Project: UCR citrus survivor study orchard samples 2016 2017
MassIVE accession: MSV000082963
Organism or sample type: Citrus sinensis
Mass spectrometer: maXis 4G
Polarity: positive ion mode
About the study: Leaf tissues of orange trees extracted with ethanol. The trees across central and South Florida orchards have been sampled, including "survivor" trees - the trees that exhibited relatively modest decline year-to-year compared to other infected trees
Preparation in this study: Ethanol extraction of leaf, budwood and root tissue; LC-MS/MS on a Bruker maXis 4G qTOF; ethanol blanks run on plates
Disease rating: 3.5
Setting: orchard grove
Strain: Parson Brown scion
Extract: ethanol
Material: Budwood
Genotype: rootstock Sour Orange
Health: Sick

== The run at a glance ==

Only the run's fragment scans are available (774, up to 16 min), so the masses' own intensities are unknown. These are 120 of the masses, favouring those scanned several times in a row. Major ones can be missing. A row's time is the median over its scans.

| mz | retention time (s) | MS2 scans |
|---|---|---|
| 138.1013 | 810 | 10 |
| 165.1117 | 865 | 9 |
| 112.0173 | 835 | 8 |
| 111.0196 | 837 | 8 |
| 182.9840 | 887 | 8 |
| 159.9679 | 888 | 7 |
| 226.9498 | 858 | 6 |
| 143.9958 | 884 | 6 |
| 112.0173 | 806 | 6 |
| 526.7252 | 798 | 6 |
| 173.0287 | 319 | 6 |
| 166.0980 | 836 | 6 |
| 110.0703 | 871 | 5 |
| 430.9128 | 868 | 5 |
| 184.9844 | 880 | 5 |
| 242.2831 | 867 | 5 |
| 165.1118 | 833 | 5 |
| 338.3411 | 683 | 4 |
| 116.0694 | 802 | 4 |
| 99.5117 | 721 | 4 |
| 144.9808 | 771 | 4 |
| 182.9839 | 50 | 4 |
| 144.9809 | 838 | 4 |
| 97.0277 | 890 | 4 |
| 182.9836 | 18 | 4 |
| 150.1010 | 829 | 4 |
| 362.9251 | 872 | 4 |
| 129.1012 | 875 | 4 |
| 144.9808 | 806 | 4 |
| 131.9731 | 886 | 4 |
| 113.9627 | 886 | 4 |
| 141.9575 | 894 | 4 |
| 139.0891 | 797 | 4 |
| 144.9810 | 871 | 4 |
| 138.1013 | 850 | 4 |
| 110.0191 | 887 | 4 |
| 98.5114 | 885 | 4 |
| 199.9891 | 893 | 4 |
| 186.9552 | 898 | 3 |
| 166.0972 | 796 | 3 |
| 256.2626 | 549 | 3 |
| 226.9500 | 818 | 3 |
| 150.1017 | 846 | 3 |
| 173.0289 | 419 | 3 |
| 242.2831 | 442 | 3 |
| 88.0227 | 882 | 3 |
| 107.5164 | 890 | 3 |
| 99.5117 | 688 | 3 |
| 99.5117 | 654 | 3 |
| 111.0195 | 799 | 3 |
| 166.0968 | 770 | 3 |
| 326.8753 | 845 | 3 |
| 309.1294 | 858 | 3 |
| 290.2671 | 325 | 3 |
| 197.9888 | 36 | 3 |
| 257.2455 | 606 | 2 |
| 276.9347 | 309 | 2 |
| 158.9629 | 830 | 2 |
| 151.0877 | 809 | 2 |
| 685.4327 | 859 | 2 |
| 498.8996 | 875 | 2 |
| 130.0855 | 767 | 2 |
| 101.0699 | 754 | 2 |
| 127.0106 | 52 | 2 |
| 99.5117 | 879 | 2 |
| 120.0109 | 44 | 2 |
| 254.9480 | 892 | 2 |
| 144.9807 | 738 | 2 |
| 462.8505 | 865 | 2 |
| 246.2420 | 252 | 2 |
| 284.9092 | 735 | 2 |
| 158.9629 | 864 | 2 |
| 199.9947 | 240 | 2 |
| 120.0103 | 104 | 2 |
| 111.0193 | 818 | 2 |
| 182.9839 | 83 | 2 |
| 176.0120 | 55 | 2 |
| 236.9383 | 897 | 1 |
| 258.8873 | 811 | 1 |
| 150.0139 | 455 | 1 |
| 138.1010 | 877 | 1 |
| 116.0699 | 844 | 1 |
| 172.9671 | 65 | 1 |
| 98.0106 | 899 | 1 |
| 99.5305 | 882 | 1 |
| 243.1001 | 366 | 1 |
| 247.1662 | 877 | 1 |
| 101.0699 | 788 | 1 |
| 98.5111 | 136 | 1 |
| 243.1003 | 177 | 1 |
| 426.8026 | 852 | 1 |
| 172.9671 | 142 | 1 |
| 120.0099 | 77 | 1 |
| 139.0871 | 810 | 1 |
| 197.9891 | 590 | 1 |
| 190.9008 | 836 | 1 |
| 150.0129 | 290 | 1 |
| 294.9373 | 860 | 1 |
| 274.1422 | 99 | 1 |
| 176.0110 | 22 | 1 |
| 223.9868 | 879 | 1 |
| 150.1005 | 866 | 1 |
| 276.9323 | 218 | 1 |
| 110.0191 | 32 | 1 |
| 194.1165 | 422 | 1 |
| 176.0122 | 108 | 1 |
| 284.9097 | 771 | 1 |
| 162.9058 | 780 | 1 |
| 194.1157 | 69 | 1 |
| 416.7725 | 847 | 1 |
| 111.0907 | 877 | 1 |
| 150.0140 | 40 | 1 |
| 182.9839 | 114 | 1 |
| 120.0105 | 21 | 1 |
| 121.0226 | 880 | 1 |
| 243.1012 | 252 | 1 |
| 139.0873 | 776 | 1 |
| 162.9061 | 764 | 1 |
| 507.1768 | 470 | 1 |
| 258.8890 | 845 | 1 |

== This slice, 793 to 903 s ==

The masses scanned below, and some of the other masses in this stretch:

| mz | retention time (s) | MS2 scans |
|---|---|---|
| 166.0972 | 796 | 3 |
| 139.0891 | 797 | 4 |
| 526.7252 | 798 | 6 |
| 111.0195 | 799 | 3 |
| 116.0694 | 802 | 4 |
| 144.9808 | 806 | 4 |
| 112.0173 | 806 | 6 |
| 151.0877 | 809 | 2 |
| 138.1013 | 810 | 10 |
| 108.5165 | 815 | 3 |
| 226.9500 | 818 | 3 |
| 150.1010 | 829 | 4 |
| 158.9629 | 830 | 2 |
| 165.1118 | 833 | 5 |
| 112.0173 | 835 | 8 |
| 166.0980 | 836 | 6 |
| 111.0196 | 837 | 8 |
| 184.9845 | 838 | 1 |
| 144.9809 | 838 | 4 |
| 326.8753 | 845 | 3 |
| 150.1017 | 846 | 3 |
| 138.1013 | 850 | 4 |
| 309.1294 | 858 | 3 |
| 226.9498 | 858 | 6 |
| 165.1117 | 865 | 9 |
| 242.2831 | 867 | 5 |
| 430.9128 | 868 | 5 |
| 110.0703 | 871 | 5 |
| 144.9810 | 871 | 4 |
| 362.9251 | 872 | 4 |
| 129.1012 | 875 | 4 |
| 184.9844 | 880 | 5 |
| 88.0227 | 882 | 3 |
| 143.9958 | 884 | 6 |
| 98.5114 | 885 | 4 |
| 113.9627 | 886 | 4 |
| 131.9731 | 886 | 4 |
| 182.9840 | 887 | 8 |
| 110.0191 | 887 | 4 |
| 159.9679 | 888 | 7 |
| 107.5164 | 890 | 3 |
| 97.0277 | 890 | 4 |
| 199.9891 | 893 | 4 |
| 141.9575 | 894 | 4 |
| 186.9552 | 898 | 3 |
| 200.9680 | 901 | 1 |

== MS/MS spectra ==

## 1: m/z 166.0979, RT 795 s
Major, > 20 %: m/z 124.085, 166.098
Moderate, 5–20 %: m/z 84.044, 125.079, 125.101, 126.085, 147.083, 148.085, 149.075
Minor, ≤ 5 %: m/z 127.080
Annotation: Likely formula C8H11N3O ([M+H]+, ion C8H12N3O+). This scan alone may not settle the call.
Possible structures for C8H11N3O [M+H]+ (probability): 7% N-(2,5-dimethylpyrimidin-4-yl)acetamide, CC(=O)Nc1nc(C)ncc1C (in silico); 3% CC(=O)Nc1cnc(C)nc1C (in silico); 3% CC(=O)Nc1nc(C)cnc1C (in silico); 87% something else
Assigned peaks: 84.044 C4H6NO+ (loss of C4H6N2); 124.085 C6H10N3+ (loss of C2H2O); 148.085 C8H10N3+ (loss of H2O); 166.098 C8H12N3O+ precursor

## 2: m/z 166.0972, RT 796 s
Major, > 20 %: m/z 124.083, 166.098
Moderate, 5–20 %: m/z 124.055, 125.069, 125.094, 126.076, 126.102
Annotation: Tentative composition C8H12N3O+. This scan alone may not settle the call.

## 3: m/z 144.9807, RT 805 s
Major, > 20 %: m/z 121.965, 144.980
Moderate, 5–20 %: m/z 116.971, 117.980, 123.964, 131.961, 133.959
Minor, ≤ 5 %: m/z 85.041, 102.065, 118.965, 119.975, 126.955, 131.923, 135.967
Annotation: Likely inorganic or metal-containing ion.

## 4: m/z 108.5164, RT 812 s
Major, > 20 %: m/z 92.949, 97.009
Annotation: Likely inorganic or metal-containing ion. This scan alone may not settle the call.

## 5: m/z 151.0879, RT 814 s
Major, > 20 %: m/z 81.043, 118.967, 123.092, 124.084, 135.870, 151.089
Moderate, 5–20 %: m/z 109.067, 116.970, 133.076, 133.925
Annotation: Tentative composition C8H11N2O+. This scan alone may not settle the call.

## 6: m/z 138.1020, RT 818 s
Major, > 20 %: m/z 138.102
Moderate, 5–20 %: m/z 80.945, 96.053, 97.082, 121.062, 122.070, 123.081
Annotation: Tentative composition C7H12N3+.

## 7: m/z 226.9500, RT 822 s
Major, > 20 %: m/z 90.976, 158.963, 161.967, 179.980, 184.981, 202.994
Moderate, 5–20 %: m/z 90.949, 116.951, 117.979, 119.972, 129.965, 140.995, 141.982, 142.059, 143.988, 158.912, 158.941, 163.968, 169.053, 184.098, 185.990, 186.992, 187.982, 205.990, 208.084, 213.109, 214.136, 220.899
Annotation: Likely salt cluster ion.

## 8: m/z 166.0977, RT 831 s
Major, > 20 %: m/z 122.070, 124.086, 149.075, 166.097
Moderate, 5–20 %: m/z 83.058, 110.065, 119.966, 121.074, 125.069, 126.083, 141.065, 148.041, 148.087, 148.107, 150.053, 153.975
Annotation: Tentative composition C8H12N3O+.

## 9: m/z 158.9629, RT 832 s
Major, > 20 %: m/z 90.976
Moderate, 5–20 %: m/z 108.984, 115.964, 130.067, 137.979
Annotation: Likely salt cluster ion. This scan alone may not settle the call.

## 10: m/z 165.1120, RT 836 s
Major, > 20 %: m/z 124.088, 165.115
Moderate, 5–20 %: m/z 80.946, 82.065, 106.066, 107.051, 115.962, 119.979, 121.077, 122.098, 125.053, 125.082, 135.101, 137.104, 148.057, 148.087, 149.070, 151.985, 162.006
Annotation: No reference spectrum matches. Candidate ion formulas, none certain: C8H13N4+ 0.79. Under C8H13N4+: assigned product ions: 148.087 C8H10N3+, 125.082 C5H9N4+, 124.088 C6H10N3+, 121.077 C7H9N2+, 106.066 C7H8N+, 82.065 C5H8N+.

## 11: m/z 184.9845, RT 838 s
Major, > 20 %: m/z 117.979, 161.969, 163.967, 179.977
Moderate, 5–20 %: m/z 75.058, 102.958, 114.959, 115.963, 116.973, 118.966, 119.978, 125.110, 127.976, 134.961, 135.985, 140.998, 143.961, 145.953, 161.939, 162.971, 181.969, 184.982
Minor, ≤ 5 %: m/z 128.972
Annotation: Likely inorganic or metal-containing ion.

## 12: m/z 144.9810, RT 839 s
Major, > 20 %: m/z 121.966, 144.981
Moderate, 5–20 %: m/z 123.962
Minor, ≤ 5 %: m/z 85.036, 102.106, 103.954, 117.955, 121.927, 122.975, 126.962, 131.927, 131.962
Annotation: Likely inorganic or metal-containing ion.

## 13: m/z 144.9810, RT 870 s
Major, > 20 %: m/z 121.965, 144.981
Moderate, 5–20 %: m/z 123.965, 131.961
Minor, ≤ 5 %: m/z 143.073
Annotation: Likely inorganic or metal-containing ion.

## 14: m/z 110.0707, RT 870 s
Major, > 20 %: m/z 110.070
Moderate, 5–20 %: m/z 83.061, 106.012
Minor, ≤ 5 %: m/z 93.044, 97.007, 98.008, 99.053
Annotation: Composition C5H8N3+; not identified further. This scan alone may not settle the call.

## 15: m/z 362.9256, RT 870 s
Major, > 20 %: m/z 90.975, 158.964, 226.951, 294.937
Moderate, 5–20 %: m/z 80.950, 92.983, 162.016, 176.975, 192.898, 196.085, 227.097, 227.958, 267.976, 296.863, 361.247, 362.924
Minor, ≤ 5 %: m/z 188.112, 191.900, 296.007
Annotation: Likely salt cluster ion.

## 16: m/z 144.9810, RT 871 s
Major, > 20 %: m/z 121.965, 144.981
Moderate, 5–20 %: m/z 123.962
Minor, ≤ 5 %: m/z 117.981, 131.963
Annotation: Likely inorganic or metal-containing ion.

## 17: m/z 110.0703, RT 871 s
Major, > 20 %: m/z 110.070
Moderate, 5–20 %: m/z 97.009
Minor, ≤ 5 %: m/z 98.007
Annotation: Tentative composition C5H8N3+.

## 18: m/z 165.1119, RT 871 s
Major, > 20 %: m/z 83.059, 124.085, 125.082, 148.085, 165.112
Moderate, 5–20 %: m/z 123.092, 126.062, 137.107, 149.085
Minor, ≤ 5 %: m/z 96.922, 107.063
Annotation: Tentative composition C8H13N4+. This scan alone may not settle the call.

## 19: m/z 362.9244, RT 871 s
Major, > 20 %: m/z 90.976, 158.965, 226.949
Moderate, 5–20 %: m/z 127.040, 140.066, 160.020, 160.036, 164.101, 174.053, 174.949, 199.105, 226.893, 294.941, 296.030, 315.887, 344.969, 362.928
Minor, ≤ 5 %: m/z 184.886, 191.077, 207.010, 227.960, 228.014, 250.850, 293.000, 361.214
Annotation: Likely salt cluster ion.

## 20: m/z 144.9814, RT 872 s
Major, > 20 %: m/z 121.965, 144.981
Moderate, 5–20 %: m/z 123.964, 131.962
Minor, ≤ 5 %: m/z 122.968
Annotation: Likely inorganic or metal-containing ion.

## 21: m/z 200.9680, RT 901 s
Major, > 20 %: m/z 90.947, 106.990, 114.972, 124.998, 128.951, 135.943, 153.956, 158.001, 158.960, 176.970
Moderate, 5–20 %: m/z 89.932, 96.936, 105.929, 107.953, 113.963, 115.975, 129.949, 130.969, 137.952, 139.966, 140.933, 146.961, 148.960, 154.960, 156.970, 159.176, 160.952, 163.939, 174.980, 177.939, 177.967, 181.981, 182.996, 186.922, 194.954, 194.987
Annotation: Likely inorganic or metal-containing ion.

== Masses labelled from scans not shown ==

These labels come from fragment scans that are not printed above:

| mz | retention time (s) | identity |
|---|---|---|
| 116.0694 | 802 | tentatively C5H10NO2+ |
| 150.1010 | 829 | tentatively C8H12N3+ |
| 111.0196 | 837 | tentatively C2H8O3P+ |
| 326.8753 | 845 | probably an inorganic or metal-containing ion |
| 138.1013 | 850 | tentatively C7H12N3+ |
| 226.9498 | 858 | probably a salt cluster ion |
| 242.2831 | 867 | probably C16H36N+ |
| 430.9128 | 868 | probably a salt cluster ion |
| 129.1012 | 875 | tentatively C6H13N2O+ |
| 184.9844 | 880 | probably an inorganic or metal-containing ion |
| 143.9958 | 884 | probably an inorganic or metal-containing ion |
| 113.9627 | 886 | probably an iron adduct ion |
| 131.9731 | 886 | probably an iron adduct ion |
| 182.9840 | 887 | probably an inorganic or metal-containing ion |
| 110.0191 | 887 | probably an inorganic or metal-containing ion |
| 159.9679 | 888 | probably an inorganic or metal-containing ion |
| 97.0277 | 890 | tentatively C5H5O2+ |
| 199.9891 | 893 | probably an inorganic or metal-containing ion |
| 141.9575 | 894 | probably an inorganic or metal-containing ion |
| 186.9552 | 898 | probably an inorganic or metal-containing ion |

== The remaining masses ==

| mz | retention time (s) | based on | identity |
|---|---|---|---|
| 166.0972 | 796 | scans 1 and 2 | probably C8H11N3O [M+H]+ |
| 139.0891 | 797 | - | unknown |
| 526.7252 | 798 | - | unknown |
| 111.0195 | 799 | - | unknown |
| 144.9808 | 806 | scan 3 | probably an inorganic or metal-containing ion |
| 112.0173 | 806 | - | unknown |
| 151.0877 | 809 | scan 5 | tentatively C8H11N2O+ |
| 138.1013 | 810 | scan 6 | tentatively C7H12N3+ |
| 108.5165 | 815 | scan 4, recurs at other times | probably an inorganic or metal-containing ion (perhaps background, or a peak's tail) |
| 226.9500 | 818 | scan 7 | probably a salt cluster ion |
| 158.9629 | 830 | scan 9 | probably a salt cluster ion |
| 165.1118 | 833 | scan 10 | unknown |
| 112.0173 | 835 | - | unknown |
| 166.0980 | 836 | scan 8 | tentatively C8H12N3O+ |
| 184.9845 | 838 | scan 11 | probably an inorganic or metal-containing ion |
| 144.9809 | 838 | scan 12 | probably an inorganic or metal-containing ion |
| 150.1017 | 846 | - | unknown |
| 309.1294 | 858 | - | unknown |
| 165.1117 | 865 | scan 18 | tentatively C8H13N4+ |
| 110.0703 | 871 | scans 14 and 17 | probably C5H8N3+ |
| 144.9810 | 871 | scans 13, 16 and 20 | probably an inorganic or metal-containing ion |
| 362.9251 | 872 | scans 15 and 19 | probably a salt cluster ion |
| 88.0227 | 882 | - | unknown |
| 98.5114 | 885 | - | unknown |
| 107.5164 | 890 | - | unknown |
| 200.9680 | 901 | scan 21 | probably an inorganic or metal-containing ion |